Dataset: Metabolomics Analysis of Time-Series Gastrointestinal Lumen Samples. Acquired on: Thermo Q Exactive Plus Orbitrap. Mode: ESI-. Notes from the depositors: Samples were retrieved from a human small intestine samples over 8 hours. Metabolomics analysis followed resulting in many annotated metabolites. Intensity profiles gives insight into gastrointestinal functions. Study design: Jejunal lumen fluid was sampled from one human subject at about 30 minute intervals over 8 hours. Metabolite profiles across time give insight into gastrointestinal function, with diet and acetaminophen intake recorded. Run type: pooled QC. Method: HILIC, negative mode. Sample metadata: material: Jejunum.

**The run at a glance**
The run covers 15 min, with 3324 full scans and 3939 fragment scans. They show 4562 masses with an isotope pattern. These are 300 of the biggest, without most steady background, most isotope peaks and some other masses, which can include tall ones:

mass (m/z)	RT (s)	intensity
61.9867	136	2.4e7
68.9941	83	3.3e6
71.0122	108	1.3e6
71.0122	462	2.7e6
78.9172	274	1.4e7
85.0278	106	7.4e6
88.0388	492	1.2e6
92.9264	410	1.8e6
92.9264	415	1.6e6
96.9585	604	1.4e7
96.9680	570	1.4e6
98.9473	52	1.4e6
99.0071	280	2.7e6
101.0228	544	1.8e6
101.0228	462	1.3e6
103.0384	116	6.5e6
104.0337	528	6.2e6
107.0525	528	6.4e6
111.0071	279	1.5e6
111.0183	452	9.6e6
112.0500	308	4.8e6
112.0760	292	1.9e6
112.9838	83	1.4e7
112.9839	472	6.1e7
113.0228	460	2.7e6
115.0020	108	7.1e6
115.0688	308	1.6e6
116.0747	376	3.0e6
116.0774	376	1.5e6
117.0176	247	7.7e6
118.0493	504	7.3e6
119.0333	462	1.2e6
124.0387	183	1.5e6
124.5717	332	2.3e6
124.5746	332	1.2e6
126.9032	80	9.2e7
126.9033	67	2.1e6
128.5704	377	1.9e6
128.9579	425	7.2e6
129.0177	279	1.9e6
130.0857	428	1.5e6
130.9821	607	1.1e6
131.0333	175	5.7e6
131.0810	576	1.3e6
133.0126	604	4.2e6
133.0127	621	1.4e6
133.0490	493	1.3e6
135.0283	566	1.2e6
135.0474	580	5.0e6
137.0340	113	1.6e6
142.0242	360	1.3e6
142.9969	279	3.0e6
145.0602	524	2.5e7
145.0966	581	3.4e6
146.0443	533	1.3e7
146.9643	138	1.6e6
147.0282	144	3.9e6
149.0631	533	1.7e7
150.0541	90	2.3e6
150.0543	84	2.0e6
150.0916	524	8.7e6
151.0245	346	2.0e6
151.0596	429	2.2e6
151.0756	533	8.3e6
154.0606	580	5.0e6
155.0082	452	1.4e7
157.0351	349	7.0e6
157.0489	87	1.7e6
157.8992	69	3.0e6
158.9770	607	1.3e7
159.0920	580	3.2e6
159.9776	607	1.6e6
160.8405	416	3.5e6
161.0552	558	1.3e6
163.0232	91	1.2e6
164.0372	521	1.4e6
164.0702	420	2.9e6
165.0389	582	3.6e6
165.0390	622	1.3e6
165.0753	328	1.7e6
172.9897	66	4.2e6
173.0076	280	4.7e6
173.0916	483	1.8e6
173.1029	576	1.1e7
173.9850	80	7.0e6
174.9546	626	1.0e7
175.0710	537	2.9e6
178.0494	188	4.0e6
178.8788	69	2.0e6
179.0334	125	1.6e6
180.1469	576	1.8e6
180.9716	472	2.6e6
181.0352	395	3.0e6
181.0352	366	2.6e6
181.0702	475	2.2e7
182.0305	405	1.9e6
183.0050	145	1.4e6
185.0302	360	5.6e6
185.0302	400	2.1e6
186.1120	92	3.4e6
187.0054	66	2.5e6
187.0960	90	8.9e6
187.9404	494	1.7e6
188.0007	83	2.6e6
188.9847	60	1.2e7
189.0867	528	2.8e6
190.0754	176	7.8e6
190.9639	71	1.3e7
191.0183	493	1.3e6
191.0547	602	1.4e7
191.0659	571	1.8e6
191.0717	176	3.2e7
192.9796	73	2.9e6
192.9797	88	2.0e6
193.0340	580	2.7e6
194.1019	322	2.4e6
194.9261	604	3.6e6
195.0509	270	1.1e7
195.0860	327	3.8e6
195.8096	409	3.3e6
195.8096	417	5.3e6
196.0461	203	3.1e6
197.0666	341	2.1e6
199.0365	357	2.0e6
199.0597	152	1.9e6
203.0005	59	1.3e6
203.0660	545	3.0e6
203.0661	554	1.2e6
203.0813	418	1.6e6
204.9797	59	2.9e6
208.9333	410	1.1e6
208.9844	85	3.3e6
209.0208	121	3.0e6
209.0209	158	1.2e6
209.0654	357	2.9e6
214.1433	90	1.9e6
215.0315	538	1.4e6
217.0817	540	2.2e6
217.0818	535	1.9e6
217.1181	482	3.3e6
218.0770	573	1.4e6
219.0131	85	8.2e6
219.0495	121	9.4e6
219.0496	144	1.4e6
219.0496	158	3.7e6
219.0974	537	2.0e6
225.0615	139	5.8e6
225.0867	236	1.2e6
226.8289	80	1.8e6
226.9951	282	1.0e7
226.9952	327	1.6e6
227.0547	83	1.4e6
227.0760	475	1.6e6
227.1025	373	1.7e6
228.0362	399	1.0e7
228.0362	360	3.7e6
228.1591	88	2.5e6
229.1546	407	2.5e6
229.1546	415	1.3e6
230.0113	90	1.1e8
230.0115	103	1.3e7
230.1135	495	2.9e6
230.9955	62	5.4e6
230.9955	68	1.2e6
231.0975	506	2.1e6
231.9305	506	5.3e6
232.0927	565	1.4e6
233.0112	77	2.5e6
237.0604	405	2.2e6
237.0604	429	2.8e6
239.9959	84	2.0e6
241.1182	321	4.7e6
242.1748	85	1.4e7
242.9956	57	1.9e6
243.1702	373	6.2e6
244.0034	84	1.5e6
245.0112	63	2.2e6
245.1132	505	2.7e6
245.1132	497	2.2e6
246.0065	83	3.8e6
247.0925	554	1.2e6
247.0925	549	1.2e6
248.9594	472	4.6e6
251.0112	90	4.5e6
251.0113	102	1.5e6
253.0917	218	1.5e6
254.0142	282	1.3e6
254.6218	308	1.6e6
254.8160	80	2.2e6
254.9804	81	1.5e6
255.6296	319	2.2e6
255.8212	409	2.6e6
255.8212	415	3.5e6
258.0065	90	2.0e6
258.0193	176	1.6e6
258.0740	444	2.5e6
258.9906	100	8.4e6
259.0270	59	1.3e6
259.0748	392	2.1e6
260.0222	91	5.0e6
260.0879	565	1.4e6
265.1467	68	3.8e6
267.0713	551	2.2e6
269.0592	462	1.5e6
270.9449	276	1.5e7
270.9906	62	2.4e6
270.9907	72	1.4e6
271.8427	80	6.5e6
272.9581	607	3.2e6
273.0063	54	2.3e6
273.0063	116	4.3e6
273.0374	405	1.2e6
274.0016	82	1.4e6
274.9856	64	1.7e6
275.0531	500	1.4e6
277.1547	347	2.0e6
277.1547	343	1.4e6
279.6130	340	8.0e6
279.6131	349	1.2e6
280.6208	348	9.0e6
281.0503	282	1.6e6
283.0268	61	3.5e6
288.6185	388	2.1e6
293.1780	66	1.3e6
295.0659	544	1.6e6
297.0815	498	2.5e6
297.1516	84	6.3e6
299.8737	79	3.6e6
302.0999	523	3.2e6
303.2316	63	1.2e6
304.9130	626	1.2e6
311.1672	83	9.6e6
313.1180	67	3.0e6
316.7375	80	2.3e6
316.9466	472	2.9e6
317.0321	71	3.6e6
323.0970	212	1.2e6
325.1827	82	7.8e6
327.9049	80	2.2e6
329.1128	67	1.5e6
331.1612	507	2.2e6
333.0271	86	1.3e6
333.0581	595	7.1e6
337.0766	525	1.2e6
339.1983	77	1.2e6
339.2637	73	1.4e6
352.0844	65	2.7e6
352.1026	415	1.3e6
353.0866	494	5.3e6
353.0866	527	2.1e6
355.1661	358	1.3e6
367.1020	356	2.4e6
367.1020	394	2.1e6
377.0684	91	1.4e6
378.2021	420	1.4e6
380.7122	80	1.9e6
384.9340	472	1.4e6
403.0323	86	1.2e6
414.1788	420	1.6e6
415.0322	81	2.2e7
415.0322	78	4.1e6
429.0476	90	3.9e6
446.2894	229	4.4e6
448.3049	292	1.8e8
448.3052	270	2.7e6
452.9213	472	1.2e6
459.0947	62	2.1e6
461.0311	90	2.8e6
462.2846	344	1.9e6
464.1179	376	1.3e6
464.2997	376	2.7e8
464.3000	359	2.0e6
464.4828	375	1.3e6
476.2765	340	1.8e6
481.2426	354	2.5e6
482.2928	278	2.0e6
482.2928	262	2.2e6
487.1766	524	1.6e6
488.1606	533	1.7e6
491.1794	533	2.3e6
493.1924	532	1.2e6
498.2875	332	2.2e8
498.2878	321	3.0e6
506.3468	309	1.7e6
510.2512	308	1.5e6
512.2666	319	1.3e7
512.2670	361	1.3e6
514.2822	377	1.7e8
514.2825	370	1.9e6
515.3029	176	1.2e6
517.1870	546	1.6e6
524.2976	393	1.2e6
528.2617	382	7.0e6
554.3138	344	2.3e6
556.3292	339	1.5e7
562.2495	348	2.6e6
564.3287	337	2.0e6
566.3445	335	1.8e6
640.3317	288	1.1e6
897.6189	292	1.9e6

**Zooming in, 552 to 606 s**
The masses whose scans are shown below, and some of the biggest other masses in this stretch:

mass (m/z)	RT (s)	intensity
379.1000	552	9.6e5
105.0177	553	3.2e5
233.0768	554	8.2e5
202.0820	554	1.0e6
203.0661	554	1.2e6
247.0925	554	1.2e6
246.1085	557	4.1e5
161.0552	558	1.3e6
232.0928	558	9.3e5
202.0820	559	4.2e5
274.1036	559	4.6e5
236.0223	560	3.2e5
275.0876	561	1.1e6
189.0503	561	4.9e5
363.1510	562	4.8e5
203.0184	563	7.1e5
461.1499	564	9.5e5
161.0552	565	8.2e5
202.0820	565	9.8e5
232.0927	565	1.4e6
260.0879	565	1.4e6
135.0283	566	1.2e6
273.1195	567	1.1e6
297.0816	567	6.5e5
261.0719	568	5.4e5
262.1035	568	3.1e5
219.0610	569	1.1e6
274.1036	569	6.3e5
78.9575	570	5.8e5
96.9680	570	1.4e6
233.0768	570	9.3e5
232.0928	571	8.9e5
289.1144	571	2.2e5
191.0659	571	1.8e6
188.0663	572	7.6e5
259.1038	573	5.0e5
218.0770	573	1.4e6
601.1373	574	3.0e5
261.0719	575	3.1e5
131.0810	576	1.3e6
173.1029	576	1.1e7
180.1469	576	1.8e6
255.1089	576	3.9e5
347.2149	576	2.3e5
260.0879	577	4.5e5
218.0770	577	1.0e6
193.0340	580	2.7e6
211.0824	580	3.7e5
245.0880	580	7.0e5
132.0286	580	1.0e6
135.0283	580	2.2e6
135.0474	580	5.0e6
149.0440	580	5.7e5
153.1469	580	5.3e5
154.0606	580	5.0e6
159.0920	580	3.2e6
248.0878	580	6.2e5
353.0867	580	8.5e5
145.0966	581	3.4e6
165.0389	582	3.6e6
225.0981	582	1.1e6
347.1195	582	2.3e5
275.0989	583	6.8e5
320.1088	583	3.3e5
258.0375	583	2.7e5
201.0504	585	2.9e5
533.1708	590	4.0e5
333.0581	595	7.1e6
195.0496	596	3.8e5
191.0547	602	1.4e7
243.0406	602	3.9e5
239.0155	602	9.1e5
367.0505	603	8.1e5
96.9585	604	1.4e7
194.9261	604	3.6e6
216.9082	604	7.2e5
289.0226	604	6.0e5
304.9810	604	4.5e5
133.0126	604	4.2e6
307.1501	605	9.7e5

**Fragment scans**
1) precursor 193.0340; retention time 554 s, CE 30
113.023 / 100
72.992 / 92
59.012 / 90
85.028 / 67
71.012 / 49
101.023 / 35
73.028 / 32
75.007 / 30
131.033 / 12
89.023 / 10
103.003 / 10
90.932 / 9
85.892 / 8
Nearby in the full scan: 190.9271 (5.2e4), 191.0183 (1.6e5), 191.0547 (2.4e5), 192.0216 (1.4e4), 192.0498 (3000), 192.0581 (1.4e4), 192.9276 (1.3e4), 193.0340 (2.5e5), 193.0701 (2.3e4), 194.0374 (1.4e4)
Ion formula C6H9O7-; adduct and structure open. (p = 1.00). Likely class: Organooxygen compounds.
Assigned peaks: 59.012 C2H3O2- loss of C4H6O5; 71.012 C3H3O2- loss of C3H6O5; 72.992 C2HO3- loss of C4H8O4; 73.028 C3H5O2- loss of C3H4O5; 75.007 C2H3O3- loss of C4H6O4; 85.028 C4H5O2- loss of C2H4O5; 89.023 C3H5O3- loss of C3H4O4; 101.023 C4H5O3- loss of C2H4O4; 103.003 C3H3O4- loss of C3H6O3; 113.023 C5H5O3- loss of CH4O4; 131.033 C5H7O4- loss of CH2O3

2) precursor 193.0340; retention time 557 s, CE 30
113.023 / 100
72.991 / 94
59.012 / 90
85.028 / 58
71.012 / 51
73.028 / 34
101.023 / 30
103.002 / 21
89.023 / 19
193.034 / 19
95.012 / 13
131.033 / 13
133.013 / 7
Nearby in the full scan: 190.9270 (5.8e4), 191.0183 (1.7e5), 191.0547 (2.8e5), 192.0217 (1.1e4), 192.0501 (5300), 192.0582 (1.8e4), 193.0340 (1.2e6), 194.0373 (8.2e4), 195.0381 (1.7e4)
Ion formula C6H9O7-; adduct and structure open. (p = 1.00). Likely class: Organooxygen compounds.
Assigned peaks: 59.012 C2H3O2- loss of C4H6O5; 71.012 C3H3O2- loss of C3H6O5; 72.991 C2HO3- loss of C4H8O4; 73.028 C3H5O2- loss of C3H4O5; 85.028 C4H5O2- loss of C2H4O5; 89.023 C3H5O3- loss of C3H4O4; 95.012 C5H3O2-; 101.023 C4H5O3- loss of C2H4O4; 103.002 C3H3O4- loss of C3H6O3; 113.023 C5H5O3- loss of CH4O4; 131.033 C5H7O4- loss of CH2O3; 133.013 C4H5O5- loss of C2H4O2; 193.034 C6H9O7- precursor

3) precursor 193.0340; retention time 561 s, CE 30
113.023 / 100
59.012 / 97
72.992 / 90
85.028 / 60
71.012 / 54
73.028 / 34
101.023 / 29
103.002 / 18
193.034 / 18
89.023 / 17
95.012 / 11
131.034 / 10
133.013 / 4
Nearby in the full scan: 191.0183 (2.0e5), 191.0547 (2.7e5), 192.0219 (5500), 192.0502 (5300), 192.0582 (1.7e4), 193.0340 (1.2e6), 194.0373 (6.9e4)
Ion formula C6H9O7-; adduct and structure open. (p = 1.00). Likely class: Organooxygen compounds.
Assigned peaks: 59.012 C2H3O2- loss of C4H6O5; 71.012 C3H3O2- loss of C3H6O5; 72.992 C2HO3- loss of C4H8O4; 73.028 C3H5O2- loss of C3H4O5; 85.028 C4H5O2- loss of C2H4O5; 89.023 C3H5O3- loss of C3H4O4; 95.012 C5H3O2-; 101.023 C4H5O3- loss of C2H4O4; 103.002 C3H3O4- loss of C3H6O3; 113.023 C5H5O3- loss of CH4O4; 131.034 C5H7O4- loss of CH2O3; 133.013 C4H5O5- loss of C2H4O2; 193.034 C6H9O7- precursor

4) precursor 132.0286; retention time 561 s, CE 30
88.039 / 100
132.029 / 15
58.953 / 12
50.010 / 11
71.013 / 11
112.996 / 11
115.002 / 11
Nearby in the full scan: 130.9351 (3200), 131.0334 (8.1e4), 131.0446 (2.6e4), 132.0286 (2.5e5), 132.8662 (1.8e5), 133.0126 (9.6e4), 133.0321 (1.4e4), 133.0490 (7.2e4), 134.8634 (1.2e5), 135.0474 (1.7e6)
C4H7NO4, seen as [M-H]-; assigned to Aspartic acid, NC(CC(=O)O)C(=O)O. (p = 0.94). Likely class: Carboxylic acids and derivatives.
Assigned peaks: 71.013 C3H3O2- loss of CH3NO2; 88.039 C3H6NO2- loss of CO2; 115.002 C4H3O4- loss of NH3; 132.029 C4H6NO4- precursor
Ranked candidates for C4H7NO4 [M-H]-: Aspartic acid, NC(CC(=O)O)C(=O)O: 0.94; other: 0.06

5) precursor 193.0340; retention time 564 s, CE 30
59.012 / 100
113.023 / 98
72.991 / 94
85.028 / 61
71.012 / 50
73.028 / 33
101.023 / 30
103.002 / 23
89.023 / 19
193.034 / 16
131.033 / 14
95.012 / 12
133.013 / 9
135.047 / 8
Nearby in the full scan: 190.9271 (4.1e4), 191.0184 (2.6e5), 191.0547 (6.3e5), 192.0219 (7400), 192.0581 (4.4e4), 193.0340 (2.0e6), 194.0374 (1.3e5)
Ion formula C6H9O7-; adduct and structure open. (p = 1.00). Likely class: Organooxygen compounds.
Assigned peaks: 59.012 C2H3O2- loss of C4H6O5; 71.012 C3H3O2- loss of C3H6O5; 72.991 C2HO3- loss of C4H8O4; 73.028 C3H5O2- loss of C3H4O5; 85.028 C4H5O2- loss of C2H4O5; 89.023 C3H5O3- loss of C3H4O4; 95.012 C5H3O2-; 101.023 C4H5O3- loss of C2H4O4; 103.002 C3H3O4- loss of C3H6O3; 113.023 C5H5O3- loss of CH4O4; 131.033 C5H7O4- loss of CH2O3; 133.013 C4H5O5- loss of C2H4O2; 193.034 C6H9O7- precursor

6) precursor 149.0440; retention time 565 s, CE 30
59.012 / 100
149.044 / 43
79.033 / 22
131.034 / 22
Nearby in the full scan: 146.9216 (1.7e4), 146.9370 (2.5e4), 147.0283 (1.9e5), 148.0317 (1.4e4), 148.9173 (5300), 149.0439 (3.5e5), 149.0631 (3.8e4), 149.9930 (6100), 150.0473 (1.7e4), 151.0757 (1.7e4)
Ion formula C5H9O5-; adduct and structure open. (p = 0.98).
Assigned peaks: 59.012 C2H3O2- loss of C3H6O3; 131.034 C5H7O4- loss of H2O; 149.044 C5H9O5- precursor
Ranked candidates for C5H10O5 [M-H]-: 2-deoxy-ribonic acid, O=C(O)CC(O)C(O)CO: 0.07; 3,5,5-trihydroxypentanoic acid, O=C(O)CC(O)CC(O)O: 0.03; other: 0.90

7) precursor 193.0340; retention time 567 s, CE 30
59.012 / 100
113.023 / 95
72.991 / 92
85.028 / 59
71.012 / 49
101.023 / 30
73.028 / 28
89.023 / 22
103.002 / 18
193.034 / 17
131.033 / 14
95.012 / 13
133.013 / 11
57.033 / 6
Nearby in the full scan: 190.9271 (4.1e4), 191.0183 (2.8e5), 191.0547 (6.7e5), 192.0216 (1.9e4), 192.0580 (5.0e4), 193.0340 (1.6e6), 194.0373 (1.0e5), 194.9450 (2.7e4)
Ion formula C6H9O7-; adduct and structure open. (p = 1.00). Likely class: Organooxygen compounds.
Assigned peaks: 57.033 C3H5O- loss of C3H4O6; 59.012 C2H3O2- loss of C4H6O5; 71.012 C3H3O2- loss of C3H6O5; 72.991 C2HO3- loss of C4H8O4; 73.028 C3H5O2- loss of C3H4O5; 85.028 C4H5O2- loss of C2H4O5; 89.023 C3H5O3- loss of C3H4O4; 95.012 C5H3O2-; 101.023 C4H5O3- loss of C2H4O4; 103.002 C3H3O4- loss of C3H6O3; 113.023 C5H5O3- loss of CH4O4; 131.033 C5H7O4- loss of CH2O3; 133.013 C4H5O5- loss of C2H4O2; 193.034 C6H9O7- precursor

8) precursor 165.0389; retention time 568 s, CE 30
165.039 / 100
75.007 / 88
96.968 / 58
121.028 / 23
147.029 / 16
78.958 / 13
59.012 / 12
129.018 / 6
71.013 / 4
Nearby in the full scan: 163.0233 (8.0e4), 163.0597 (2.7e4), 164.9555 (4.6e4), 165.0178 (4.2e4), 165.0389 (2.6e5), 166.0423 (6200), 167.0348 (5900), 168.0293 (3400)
Ion formula C5H9O6-; adduct and structure open. (p = 0.99). Likely class: Organooxygen compounds.
Assigned peaks: 59.012 C2H3O2- loss of C3H6O4; 71.013 C3H3O2- loss of C2H6O4; 75.007 C2H3O3- loss of C3H6O3; 129.018 C5H5O4- loss of 2 H2O; 147.029 C5H7O5- loss of H2O; 165.039 C5H9O6- precursor

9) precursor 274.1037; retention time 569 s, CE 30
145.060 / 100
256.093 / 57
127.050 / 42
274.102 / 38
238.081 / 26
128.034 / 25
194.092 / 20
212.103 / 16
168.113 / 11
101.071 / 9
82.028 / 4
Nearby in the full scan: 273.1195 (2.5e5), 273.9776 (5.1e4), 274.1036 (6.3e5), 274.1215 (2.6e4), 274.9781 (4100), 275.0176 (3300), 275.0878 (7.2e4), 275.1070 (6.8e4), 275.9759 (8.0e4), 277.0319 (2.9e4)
[M-H]-, C10H17N3O6, NC(=O)CCC(NC(=O)CCC(N)C(=O)O)C(=O)O, gamma-Glutamylglutamine [level 2] Could also be Glu-Gln (NC(=O)CCC(NC(=O)C(N)CCC(=O)O)C(=O)O). Compound class: Carboxylic acids and derivatives.
Assigned peaks: 82.028 C4H4NO- loss of C6H12N2O5; 101.071 C4H9N2O- loss of C6H7NO5; 127.050 C5H7N2O2- loss of C5H9NO4; 128.034 C5H6NO3- loss of C5H10N2O3; 145.060 C5H9N2O3- loss of C5H7NO3; 194.092 C9H12N3O2- loss of CH4O4; 212.103 C9H14N3O3- loss of CH2O3; 238.081 C10H12N3O4- loss of 2 H2O; 256.093 C10H14N3O5- loss of H2O; 274.102 C10H16N3O6- precursor

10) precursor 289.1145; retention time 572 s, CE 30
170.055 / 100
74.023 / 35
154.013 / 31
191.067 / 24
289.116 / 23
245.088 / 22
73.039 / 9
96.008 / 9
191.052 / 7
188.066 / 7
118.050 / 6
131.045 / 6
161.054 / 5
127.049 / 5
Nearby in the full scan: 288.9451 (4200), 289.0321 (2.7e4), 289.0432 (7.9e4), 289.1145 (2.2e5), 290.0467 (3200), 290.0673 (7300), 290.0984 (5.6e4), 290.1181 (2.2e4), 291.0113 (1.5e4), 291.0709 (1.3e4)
[M-H]- of C10H18N4O6; a weak lead is Gly-Asn-Thr, CC(O)C(NC(=O)C(CC(N)=O)NC(=O)CN)C(=O)O or something close to it. (p = 0.54). Likely class: Carboxylic acids and derivatives.
Assigned peaks: 73.039 C2H5N2O-; 74.023 C2H4NO2-; 96.008 C4H2NO2- loss of C6H15N3O4; 118.050 C4H8NO3- loss of C6H9N3O3; 127.049 C5H7N2O2- loss of C5H10N2O4; 131.045 C4H7N2O3- loss of C6H10N2O3; 154.013 C6H4NO4- loss of C4H13N3O2; 161.054 C5H9N2O4- loss of C5H8N2O2; 170.055 C6H8N3O3- loss of C4H9NO3; 188.066 C6H10N3O4- loss of C4H7NO2; 191.067 C6H11N2O5- loss of C4H6N2O

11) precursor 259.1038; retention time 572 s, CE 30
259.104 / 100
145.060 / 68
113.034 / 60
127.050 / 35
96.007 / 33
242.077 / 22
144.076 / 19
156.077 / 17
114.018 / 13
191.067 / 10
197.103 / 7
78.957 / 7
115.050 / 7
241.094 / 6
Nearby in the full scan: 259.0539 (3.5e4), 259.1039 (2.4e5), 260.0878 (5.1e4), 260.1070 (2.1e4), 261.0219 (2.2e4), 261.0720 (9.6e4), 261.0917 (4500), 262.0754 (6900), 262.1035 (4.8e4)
[M-H]- of C9H16N4O5; a weak lead is Asn-Gln, NC(=O)CCC(NC(=O)C(N)CC(N)=O)C(=O)O or something close to it. (p = 0.54). Likely class: Carboxylic acids and derivatives.
Assigned peaks: 96.007 C4H2NO2- loss of C5H13N3O3; 113.034 C4H5N2O2- loss of C5H10N2O3; 114.018 C4H4NO3- loss of C5H11N3O2; 115.050 C4H7N2O2- loss of C5H8N2O3; 127.050 C5H7N2O2- loss of C4H8N2O3; 144.076 C5H10N3O2- loss of C4H5NO3; 145.060 C5H9N2O3- loss of C4H6N2O2; 156.077 C6H10N3O2- loss of C3H5NO3; 197.103 C8H13N4O2- loss of CH2O3; 241.094 C9H13N4O4- loss of H2O; 242.077 C9H12N3O5- loss of NH3; 259.104 C9H15N4O5- precursor

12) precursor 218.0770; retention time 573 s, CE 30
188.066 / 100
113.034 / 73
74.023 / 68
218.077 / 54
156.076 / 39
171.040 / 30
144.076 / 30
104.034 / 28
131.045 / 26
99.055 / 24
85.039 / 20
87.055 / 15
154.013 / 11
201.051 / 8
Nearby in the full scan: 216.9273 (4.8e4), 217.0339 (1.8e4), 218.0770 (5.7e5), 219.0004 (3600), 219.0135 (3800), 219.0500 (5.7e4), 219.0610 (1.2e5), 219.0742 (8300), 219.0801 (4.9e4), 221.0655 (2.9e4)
Likely formula C7H13N3O5 ([M-H]-, ion C7H12N3O5-). (p = 1.00).
Assigned peaks: 74.023 C2H4NO2- loss of C5H8N2O3; 85.039 C3H5N2O- loss of C4H7NO4; 87.055 C3H7N2O- loss of C4H5NO4; 99.055 C4H7N2O- loss of C3H5NO4; 104.034 C3H6NO3- loss of C4H6N2O2; 113.034 C4H5N2O2- loss of C3H7NO3; 131.045 C4H7N2O3- loss of C3H5NO2; 144.076 C5H10N3O2- loss of C2H2O3; 154.013 C6H4NO4-; 156.076 C6H10N3O2- loss of CH2O3; 171.040 C6H7N2O4- loss of CH5NO; 188.066 C6H10N3O4- loss of CH2O; 201.051 C7H9N2O5- loss of NH3; 218.077 C7H12N3O5- precursor
Ranked candidates for C7H13N3O5 [M-H]-: Gly-Gly-Ser, NCC(=O)NCC(=O)NC(CO)C(=O)O: 0.35; Asparaginyl-Serine, NC(=O)CC(N)C(=O)NC(CO)C(=O)O: 0.05; other: 0.60

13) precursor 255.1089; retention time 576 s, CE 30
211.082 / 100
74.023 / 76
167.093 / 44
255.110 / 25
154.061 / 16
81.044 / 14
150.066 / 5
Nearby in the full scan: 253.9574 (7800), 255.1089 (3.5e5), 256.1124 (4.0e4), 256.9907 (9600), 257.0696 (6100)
[M-H]- of C10H16N4O4; a weak lead is Histidylthreonine, CC(O)C(NC(=O)C(N)Cc1c[nH]cn1)C(=O)O or something close to it. (p = 0.70). Likely class: Carboxylic acids and derivatives.
Assigned peaks: 74.023 C2H4NO2- loss of C8H11N3O2; 81.044 C4H5N2- loss of C6H10N2O4; 150.066 C7H8N3O- loss of C3H7NO3; 154.061 C6H8N3O2- loss of C4H7NO2; 167.093 C7H11N4O- loss of C3H4O3; 211.082 C8H11N4O3- loss of C2H4O

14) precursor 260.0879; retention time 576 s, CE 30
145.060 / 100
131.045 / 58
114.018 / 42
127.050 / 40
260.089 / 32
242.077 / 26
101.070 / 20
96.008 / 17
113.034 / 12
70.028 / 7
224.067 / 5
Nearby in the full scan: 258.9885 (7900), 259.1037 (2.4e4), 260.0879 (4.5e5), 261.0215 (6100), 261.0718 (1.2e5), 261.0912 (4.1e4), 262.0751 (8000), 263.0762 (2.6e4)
Likely formula C9H15N3O6 ([M-H]-, ion C9H14N3O6-). (p = 0.98). Likely class: Carboxylic acids and derivatives.
Assigned peaks: 70.028 C3H4NO- loss of C6H10N2O5; 96.008 C4H2NO2- loss of C5H12N2O4; 101.070 C4H9N2O- loss of C5H5NO5; 113.034 C4H5N2O2- loss of C5H9NO4; 114.018 C4H4NO3- loss of C5H10N2O3; 127.050 C5H7N2O2- loss of C4H7NO4; 131.045 C4H7N2O3- loss of C5H7NO3; 145.060 C5H9N2O3- loss of C4H5NO3; 224.067 C9H10N3O4- loss of 2 H2O; 242.077 C9H12N3O5- loss of H2O; 260.089 C9H14N3O6- precursor
Ranked candidates for C9H15N3O6 [M-H]-: aspartylglutamine, NC(=O)CCC(NC(=O)C(N)CC(=O)O)C(=O)O: 0.29; glu-asn, NC(=O)CC(NC(=O)C(N)CCC(=O)O)C(=O)O: 0.13; other: 0.58

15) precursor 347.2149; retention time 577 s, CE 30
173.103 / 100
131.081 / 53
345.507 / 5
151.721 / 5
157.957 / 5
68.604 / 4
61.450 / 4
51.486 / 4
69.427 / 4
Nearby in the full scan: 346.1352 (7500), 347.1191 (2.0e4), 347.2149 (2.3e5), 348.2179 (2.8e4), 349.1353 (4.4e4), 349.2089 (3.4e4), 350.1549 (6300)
Ion formula C12H27N8O4-; adduct and structure open. (p = 0.94). Likely class: Carboxylic acids and derivatives.
Assigned peaks: 131.081 C5H11N2O2-; 173.103 C6H13N4O2- loss of C6H14N4O2

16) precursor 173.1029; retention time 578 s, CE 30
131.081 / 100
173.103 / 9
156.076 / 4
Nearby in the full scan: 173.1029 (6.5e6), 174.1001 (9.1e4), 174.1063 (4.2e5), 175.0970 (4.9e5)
C6H14N4O2, seen as [M-H]-; assigned to Arginine, NC(N)=NCCCC(N)C(=O)O. (p = 0.92). Likely class: Carboxylic acids and derivatives.
Assigned peaks: 131.081 C5H11N2O2- loss of CH2N2; 156.076 C6H10N3O2- loss of NH3; 173.103 C6H13N4O2- precursor
Ranked candidates for C6H14N4O2 [M-H]-: Arginine, NC(N)=NCCCC(N)C(=O)O: 0.92; other: 0.08

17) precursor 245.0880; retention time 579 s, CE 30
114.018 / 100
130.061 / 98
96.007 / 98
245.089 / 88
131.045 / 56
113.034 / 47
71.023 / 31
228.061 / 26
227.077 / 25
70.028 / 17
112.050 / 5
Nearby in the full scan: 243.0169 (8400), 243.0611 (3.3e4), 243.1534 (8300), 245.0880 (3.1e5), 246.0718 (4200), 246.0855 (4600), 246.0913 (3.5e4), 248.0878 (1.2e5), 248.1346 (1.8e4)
[M-H]- of C8H14N4O5; a weak lead is Asparaginyl-asparagine, NC(=O)CC(N)C(=O)NC(CC(N)=O)C(=O)O or something close to it. (p = 0.68). Likely class: Carboxylic acids and derivatives.
Assigned peaks: 70.028 C3H4NO- loss of C5H9N3O4; 71.023 C2H3N2O- loss of C6H10N2O4; 96.007 C4H2NO2- loss of C4H11N3O3; 112.050 C4H6N3O- loss of C4H7NO4; 113.034 C4H5N2O2- loss of C4H8N2O3; 114.018 C4H4NO3- loss of C4H9N3O2; 130.061 C4H8N3O2- loss of C4H5NO3; 131.045 C4H7N2O3- loss of C4H6N2O2; 227.077 C8H11N4O4- loss of H2O; 228.061 C8H10N3O5- loss of NH3; 245.089 C8H13N4O5- precursor

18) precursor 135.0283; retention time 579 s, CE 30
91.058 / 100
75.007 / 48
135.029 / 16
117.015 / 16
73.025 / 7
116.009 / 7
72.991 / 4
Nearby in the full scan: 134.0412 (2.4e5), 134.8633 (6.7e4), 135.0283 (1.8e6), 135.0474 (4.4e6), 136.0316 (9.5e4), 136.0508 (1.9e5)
Ion formula C4H7O5-; adduct and structure open. A better scan would help confirm this. The spectrum may be mixed.

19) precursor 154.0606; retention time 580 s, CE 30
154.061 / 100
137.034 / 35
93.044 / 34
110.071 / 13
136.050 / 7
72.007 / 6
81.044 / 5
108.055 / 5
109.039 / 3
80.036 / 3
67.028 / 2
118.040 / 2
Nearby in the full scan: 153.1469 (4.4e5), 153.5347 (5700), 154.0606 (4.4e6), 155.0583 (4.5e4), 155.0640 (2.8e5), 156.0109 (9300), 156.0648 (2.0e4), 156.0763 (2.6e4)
histidine, C6H9N3O2, [M-H]-, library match (level 2). SMILES NC(Cc1c[nH]cn1)C(=O)O. Compound class: Organic acids and derivatives / Carboxylic acids and derivatives.
Assigned peaks: 67.028 C3H3N2- loss of C3H5NO2; 72.007 C2H2NO2- loss of C4H6N2; 81.044 C4H5N2- (*Cc1c[nH]cn1); 93.044 C5H5N2- loss of CH3NO2; 108.055 C5H6N3- loss of CH2O2; 109.039 C5H5N2O- loss of CH3NO; 110.071 C5H8N3- loss of CO2; 118.040 C6H4N3- loss of 2 H2O; 136.050 C6H6N3O- loss of H2O; 137.034 C6H5N2O2- loss of NH3; 154.061 C6H8N3O2- precursor

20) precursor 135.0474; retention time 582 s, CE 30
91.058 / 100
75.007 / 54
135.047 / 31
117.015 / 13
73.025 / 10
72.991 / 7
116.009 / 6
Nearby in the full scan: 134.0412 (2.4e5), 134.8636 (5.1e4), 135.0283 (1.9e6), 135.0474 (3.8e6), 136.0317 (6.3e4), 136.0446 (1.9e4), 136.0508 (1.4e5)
Losses from the precursor: CO2 to 91.058. No formula scored well. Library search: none.

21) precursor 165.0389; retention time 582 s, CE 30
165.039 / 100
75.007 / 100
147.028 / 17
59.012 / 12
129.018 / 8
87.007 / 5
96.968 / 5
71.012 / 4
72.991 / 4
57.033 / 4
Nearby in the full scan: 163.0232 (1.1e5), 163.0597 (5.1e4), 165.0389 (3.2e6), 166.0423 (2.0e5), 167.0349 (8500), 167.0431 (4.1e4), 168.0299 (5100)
[M-H]- of C5H10O6, probably Xylonic acid, O=C(O)C(O)C(O)C(O)CO. (p = 0.78). Likely class: Organooxygen compounds.
Assigned peaks: 57.033 C3H5O- loss of C2H4O5; 59.012 C2H3O2- acetate or sugar cross-ring ion; 71.012 C3H3O2- loss of C2H6O4; 72.991 C2HO3- loss of C3H8O3; 75.007 C2H3O3- loss of C3H6O3; 87.007 C3H3O3- loss of C2H6O3; 129.018 C5H5O4- loss of 2 H2O; 147.028 C5H7O5- loss of H2O; 165.039 C5H9O6- precursor
Ranked candidates for C5H10O6 [M-H]-: Xylonic acid, O=C(O)C(O)C(O)C(O)CO: 0.78; other: 0.22

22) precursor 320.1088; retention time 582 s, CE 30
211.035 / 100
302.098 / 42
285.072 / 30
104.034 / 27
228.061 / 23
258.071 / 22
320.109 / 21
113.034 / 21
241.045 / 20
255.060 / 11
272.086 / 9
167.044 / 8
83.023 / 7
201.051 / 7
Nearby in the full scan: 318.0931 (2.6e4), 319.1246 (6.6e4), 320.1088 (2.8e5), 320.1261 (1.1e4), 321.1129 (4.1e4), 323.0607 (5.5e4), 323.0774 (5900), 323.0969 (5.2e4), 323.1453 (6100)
Likely formula C11H19N3O8 ([M-H]-, ion C11H18N3O8-). (p = 0.99). Likely class: Polypeptides.
Assigned peaks: 83.023 C3H3N2O-; 104.034 C3H6NO3-; 113.034 C4H5N2O2-; 167.044 C7H7N2O3- loss of C4H11NO5; 201.051 C7H9N2O5- loss of C4H9NO3; 211.035 C8H7N2O5-; 228.061 C8H10N3O5- loss of C3H8O3; 241.045 C9H9N2O6-; 255.060 C10H11N2O6-; 258.071 C9H12N3O6- loss of C2H6O2; 272.086 C10H14N3O6- loss of CH4O2; 285.072 C11H13N2O7- loss of H2O + NH3; 302.098 C11H16N3O7- loss of H2O; 320.109 C11H18N3O8- precursor
Ranked candidates for C11H19N3O8 [M-H]-: Asp-Thr-Ser, CC(O)C(NC(=O)C(N)CC(=O)O)C(=O)NC(CO)C(=O)O: 0.17; Asp-Ser-Thr, CC(O)C(NC(=O)C(CO)NC(=O)C(N)CC(=O)O)C(=O)O: 0.11; other: 0.72

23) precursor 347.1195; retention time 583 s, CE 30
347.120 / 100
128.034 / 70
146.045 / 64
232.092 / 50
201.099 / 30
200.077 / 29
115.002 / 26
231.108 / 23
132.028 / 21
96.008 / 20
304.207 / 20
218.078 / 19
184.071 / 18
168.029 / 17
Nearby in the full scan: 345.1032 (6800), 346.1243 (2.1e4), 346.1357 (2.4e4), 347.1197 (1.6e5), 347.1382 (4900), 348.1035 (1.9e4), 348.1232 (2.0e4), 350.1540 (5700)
[M-H]- of C12H20N4O8; a weak lead is Ser-Asn-Glu, NC(=O)CC(NC(=O)C(N)CO)C(=O)NC(CCC(=O)O)C(=O)O or something close to it. (p = 0.56). Likely class: Polypeptides. A better scan would help confirm this.
Assigned peaks: 96.008 C4H2NO2-; 115.002 C4H3O4-; 128.034 C5H6NO3-; 132.028 C4H6NO4-; 146.045 C5H8NO4-; 168.029 C7H6NO4- loss of C5H13N3O4; 184.071 C7H10N3O3- loss of C5H9NO5; 200.077 C5H14NO7- loss of C7H5N3O; 231.108 C8H15N4O4- loss of C4H4O4; 232.092 C8H14N3O5- loss of C4H5NO3; 347.120 C12H19N4O8- precursor

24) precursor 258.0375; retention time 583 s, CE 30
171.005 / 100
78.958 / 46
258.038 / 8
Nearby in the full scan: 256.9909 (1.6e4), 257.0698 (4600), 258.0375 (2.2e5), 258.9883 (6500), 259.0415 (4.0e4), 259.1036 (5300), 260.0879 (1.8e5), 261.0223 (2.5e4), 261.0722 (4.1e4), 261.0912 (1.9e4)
[M-H]- of C6H14NO8P; best candidate, uncertain: glycero-3-phosphoserine, NC(COP(=O)(O)OCC(O)CO)C(=O)O. (p = 0.65). Likely class: Glycerophospholipids.
Assigned peaks: 78.958 O3P- loss of C6H13NO5; 171.005 C3H8O6P- loss of C3H5NO2; 258.038 C6H13NO8P- precursor
Ranked candidates for C6H14NO8P [M-H]-: glycero-3-phosphoserine, NC(COP(=O)(O)OCC(O)CO)C(=O)O: 0.65; NC(COP(=O)(O)OC(CO)CO)C(=O)O: 0.06; O=NCC(CO)OP(=O)(O)OCC(O)CO: 0.04; other: 0.25

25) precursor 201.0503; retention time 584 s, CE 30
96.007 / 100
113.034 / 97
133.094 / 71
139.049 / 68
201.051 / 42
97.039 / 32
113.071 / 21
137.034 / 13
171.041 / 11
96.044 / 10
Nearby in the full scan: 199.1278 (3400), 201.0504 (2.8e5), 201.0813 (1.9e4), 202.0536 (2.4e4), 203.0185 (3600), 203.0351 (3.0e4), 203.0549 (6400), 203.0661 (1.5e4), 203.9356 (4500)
Tentative composition C7H9N2O5-. (p = 0.60).
Assigned peaks: 96.007 C4H2NO2- loss of C3H7NO3; 96.044 C5H6NO- loss of C2H3NO4; 97.039 C4H5N2O- loss of C3H4O4; 113.034 C4H5N2O2- loss of C3H4O3; 113.071 C5H9N2O- loss of C2O4; 137.034 C6H5N2O2- loss of CH2O2 + H2O; 139.049 C6H7N2O2- loss of CH2O3; 171.041 C6H7N2O4- loss of CH2O; 201.051 C7H9N2O5- precursor
Ranked candidates for C7H10N2O5 [M-H]-: NC1CC(=O)N(C(CO)C(=O)O)C1=O: 0.09; C=C(NC(=O)C(N)CC(=O)O)C(=O)O (in silico): 0.06; 2-amino-3-(2,5-dioxomorpholin-4-yl)propanoic acid, NC(CN1CC(=O)OCC1=O)C(=O)O: 0.04; 5-(carboxymethyl)-6-oxopiperazine-2-carboxylic acid, O=C(O)CC1NCC(C(=O)O)NC1=O: 0.04; other: 0.77

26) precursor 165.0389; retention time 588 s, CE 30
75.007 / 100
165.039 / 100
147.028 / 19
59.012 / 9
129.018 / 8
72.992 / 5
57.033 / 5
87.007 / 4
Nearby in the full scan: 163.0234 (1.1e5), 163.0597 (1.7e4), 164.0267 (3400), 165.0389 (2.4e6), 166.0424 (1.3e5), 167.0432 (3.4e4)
[M-H]- of C5H10O6, probably Xylonic acid, O=C(O)C(O)C(O)C(O)CO. (p = 0.78). Likely class: Organooxygen compounds.
Assigned peaks: 57.033 C3H5O- loss of C2H4O5; 59.012 C2H3O2- acetate or sugar cross-ring ion; 72.992 C2HO3- loss of C3H8O3; 75.007 C2H3O3- loss of C3H6O3; 87.007 C3H3O3- loss of C2H6O3; 129.018 C5H5O4- loss of 2 H2O; 147.028 C5H7O5- loss of H2O; 165.039 C5H9O6- precursor
Ranked candidates for C5H10O6 [M-H]-: Xylonic acid, O=C(O)C(O)C(O)C(O)CO: 0.78; other: 0.22

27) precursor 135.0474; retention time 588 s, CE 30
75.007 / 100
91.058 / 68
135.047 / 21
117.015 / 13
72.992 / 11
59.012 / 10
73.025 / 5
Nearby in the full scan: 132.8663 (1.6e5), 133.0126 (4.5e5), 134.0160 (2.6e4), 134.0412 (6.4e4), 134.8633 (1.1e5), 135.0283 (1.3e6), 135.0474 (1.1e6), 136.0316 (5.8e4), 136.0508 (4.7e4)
Losses from the precursor: CO2 to 91.058. By mass alone: 59.012 C2H3O2-. No formula scored well. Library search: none. The spectrum may be mixed.

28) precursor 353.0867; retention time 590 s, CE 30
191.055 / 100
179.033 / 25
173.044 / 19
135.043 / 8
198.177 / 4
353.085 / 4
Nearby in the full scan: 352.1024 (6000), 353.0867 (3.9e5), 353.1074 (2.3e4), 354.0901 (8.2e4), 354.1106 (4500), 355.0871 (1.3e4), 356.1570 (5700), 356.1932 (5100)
[M-H]- of C16H18O9, probably Chlorogenic Acid, O=C(C=Cc1ccc(O)c(O)c1)OC1CC(O)(C(=O)O)CC(O)C1O. (p = 0.87). Likely class: Organooxygen compounds.
Assigned peaks: 135.043 C8H7O2- (*C=Cc1ccc(O)c(O)c1); 173.044 C7H9O5- (*C1CC(O)(C(=O)O)CC(O)C1O); 179.033 C9H7O4- caffeate; 191.055 C7H11O6- quinate; 353.085 C16H17O9- precursor
Ranked candidates for C16H18O9 [M-H]-: Chlorogenic Acid, O=C(C=Cc1ccc(O)c(O)c1)OC1CC(O)(C(=O)O)CC(O)C1O: 0.87; other: 0.13

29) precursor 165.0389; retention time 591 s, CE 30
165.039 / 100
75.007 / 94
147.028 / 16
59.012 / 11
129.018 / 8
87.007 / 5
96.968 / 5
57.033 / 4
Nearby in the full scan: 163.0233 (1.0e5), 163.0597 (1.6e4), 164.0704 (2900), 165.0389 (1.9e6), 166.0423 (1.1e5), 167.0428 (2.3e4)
[M-H]- of C5H10O6, probably Xylonic acid, O=C(O)C(O)C(O)C(O)CO. (p = 0.78). Likely class: Organooxygen compounds.
Assigned peaks: 57.033 C3H5O- loss of C2H4O5; 59.012 C2H3O2- acetate or sugar cross-ring ion; 75.007 C2H3O3- loss of C3H6O3; 87.007 C3H3O3- loss of C2H6O3; 129.018 C5H5O4- loss of 2 H2O; 147.028 C5H7O5- loss of H2O; 165.039 C5H9O6- precursor
Ranked candidates for C5H10O6 [M-H]-: Xylonic acid, O=C(O)C(O)C(O)C(O)CO: 0.78; other: 0.22

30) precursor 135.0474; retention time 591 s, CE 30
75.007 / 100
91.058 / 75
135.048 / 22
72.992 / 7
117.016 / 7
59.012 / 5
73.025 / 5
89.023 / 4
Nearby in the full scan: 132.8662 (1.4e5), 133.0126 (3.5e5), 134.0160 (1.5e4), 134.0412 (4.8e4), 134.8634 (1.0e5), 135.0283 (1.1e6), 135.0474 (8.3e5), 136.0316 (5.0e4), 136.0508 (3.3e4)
Losses from the precursor: CO2 to 91.058. By mass alone: 59.012 C2H3O2-. No formula scored well. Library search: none. The spectrum may be mixed.

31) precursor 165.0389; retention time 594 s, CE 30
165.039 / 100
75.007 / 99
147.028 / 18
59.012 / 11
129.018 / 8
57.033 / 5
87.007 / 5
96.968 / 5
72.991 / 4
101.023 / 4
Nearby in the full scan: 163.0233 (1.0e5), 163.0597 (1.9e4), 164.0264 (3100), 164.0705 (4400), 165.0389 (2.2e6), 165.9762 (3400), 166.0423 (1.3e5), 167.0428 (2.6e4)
[M-H]- of C5H10O6, probably Xylonic acid, O=C(O)C(O)C(O)C(O)CO. (p = 0.78). Likely class: Organooxygen compounds.
Assigned peaks: 57.033 C3H5O- loss of C2H4O5; 59.012 C2H3O2- acetate or sugar cross-ring ion; 72.991 C2HO3- loss of C3H8O3; 75.007 C2H3O3- loss of C3H6O3; 87.007 C3H3O3- loss of C2H6O3; 101.023 C4H5O3- loss of CH2O2 + H2O; 129.018 C5H5O4- loss of 2 H2O; 147.028 C5H7O5- loss of H2O; 165.039 C5H9O6- precursor
Ranked candidates for C5H10O6 [M-H]-: Xylonic acid, O=C(O)C(O)C(O)C(O)CO: 0.78; other: 0.22

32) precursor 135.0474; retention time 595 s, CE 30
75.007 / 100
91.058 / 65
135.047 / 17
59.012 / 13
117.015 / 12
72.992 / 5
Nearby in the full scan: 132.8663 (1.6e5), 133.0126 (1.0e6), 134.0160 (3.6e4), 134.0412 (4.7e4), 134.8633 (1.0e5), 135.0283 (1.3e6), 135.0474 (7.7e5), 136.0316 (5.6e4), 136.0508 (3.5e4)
Losses from the precursor: CO2 to 91.058. By mass alone: 59.012 C2H3O2-. No formula scored well. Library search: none. The spectrum may be mixed.

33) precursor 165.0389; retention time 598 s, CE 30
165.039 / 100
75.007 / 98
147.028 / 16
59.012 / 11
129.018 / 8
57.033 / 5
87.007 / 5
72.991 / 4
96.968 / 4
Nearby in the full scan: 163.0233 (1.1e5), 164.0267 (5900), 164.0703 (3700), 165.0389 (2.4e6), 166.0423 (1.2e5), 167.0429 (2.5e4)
[M-H]- of C5H10O6, probably Xylonic acid, O=C(O)C(O)C(O)C(O)CO. (p = 0.77). Likely class: Organooxygen compounds.
Assigned peaks: 57.033 C3H5O- loss of C2H4O5; 59.012 C2H3O2- acetate or sugar cross-ring ion; 72.991 C2HO3- loss of C3H8O3; 75.007 C2H3O3- loss of C3H6O3; 87.007 C3H3O3- loss of C2H6O3; 129.018 C5H5O4- loss of 2 H2O; 147.028 C5H7O5- loss of H2O; 165.039 C5H9O6- precursor
Ranked candidates for C5H10O6 [M-H]-: Xylonic acid, O=C(O)C(O)C(O)C(O)CO: 0.77; other: 0.23

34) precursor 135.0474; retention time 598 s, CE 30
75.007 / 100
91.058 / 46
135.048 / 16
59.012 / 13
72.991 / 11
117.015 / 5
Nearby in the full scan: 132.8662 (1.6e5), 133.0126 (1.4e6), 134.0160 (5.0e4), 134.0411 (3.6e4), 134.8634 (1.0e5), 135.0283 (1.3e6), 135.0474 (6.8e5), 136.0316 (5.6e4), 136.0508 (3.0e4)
Losses from the precursor: CO2 to 91.058. By mass alone: 59.012 C2H3O2-. No formula scored well. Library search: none. The spectrum may be mixed.

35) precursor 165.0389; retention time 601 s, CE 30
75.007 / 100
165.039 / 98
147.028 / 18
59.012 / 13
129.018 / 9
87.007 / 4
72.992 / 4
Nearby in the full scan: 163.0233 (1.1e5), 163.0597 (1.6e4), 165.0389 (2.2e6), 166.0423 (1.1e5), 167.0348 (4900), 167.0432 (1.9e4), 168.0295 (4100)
[M-H]- of C5H10O6, probably Xylonic acid, O=C(O)C(O)C(O)C(O)CO. (p = 0.78). Likely class: Organooxygen compounds.
Assigned peaks: 59.012 C2H3O2- acetate or sugar cross-ring ion; 72.992 C2HO3- loss of C3H8O3; 75.007 C2H3O3- loss of C3H6O3; 87.007 C3H3O3- loss of C2H6O3; 129.018 C5H5O4- loss of 2 H2O; 147.028 C5H7O5- loss of H2O; 165.039 C5H9O6- precursor
Ranked candidates for C5H10O6 [M-H]-: Xylonic acid, O=C(O)C(O)C(O)C(O)CO: 0.78; other: 0.22

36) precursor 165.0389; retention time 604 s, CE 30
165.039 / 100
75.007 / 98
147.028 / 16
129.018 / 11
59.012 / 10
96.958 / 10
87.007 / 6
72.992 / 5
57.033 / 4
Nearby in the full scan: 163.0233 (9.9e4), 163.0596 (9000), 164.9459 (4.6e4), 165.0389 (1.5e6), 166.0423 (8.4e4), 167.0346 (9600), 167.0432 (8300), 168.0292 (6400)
[M-H]- of C5H10O6, probably Xylonic acid, O=C(O)C(O)C(O)C(O)CO. (p = 0.78). Likely class: Organooxygen compounds.
Assigned peaks: 57.033 C3H5O- loss of C2H4O5; 59.012 C2H3O2- acetate or sugar cross-ring ion; 72.992 C2HO3- loss of C3H8O3; 75.007 C2H3O3- loss of C3H6O3; 87.007 C3H3O3- loss of C2H6O3; 129.018 C5H5O4- loss of 2 H2O; 147.028 C5H7O5- loss of H2O; 165.039 C5H9O6- precursor
Ranked candidates for C5H10O6 [M-H]-: Xylonic acid, O=C(O)C(O)C(O)C(O)CO: 0.78; other: 0.22

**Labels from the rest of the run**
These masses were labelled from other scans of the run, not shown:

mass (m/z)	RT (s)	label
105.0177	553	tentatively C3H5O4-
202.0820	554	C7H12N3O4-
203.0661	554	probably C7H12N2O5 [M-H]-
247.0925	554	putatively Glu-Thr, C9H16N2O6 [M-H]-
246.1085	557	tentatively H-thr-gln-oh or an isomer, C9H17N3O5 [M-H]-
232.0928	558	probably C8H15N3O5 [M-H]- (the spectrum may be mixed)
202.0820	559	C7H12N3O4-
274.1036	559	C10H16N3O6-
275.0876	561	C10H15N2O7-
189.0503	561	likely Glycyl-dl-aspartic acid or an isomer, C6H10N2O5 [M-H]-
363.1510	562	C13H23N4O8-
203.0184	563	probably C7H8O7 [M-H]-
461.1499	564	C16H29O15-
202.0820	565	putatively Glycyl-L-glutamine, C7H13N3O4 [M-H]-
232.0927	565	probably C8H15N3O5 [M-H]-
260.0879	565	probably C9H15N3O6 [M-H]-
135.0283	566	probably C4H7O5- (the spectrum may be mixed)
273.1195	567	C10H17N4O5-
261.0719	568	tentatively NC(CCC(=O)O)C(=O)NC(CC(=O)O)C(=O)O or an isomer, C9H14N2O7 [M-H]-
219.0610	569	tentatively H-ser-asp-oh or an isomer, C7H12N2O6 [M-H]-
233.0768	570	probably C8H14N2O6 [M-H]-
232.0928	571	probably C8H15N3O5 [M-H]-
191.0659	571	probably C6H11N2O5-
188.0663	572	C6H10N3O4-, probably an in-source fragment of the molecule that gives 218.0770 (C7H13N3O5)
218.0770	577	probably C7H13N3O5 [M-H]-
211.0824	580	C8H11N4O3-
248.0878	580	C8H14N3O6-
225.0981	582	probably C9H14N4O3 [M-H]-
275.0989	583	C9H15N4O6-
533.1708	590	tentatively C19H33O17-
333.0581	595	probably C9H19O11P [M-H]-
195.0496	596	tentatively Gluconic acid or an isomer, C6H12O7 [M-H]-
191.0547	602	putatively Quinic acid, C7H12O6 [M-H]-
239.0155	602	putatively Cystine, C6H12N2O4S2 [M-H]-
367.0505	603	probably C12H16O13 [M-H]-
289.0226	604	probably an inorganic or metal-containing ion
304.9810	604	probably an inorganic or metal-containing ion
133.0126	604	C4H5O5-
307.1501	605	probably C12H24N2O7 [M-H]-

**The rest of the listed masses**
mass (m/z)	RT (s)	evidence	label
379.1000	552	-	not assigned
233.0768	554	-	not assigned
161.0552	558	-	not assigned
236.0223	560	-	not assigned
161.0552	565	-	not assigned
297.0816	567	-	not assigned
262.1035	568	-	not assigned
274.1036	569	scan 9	putatively gamma-Glutamylglutamine or an isomer, C10H17N3O6 [M-H]-
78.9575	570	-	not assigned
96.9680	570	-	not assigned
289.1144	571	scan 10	tentatively Gly-Asn-Thr or an isomer, C10H18N4O6 [M-H]-
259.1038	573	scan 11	tentatively Asn-Gln or an isomer, C9H16N4O5 [M-H]-
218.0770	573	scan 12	probably C7H13N3O5 [M-H]-
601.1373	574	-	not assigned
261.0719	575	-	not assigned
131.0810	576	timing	probably an in-source fragment of the molecule that gives 173.1029 (Arginine)
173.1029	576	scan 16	Arginine, C6H14N4O2 [M-H]-
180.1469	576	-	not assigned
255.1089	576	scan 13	tentatively Histidylthreonine or an isomer, C10H16N4O4 [M-H]-
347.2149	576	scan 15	C12H27N8O4-
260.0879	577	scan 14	probably C9H15N3O6 [M-H]-
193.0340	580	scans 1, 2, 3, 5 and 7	C6H9O7-
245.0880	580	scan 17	tentatively Asparaginyl-asparagine or an isomer, C8H14N4O5 [M-H]-
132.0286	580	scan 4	Aspartic acid, C4H7NO4 [M-H]-
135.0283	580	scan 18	probably C4H7O5- (the spectrum may be mixed)
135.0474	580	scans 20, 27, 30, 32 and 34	not assigned
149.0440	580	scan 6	C5H9O5-
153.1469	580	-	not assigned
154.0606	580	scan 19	putatively histidine, C6H9N3O2 [M-H]-
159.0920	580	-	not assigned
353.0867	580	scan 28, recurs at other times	likely Chlorogenic Acid, C16H18O9 [M-H]- (perhaps background, or a peak's tail)
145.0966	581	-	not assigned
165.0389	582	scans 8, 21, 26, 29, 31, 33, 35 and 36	likely Xylonic acid, C5H10O6 [M-H]-
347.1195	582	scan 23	tentatively Ser-Asn-Glu or an isomer, C12H20N4O8 [M-H]-
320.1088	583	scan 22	probably C11H19N3O8 [M-H]-
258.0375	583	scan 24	tentatively glycero-3-phosphoserine, C6H14NO8P [M-H]-
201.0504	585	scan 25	tentatively C7H9N2O5-
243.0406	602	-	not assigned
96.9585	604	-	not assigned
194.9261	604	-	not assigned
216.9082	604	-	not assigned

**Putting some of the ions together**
- At 573 s, 2 masses probably come from one molecule, C7H13N3O5: 218.0770 [M-H]- and 188.0663 fragment.
- At 576 s, 2 masses probably come from one molecule, Arginine (C6H14N4O2): 173.1029 [M-H]- and 131.0810 fragment.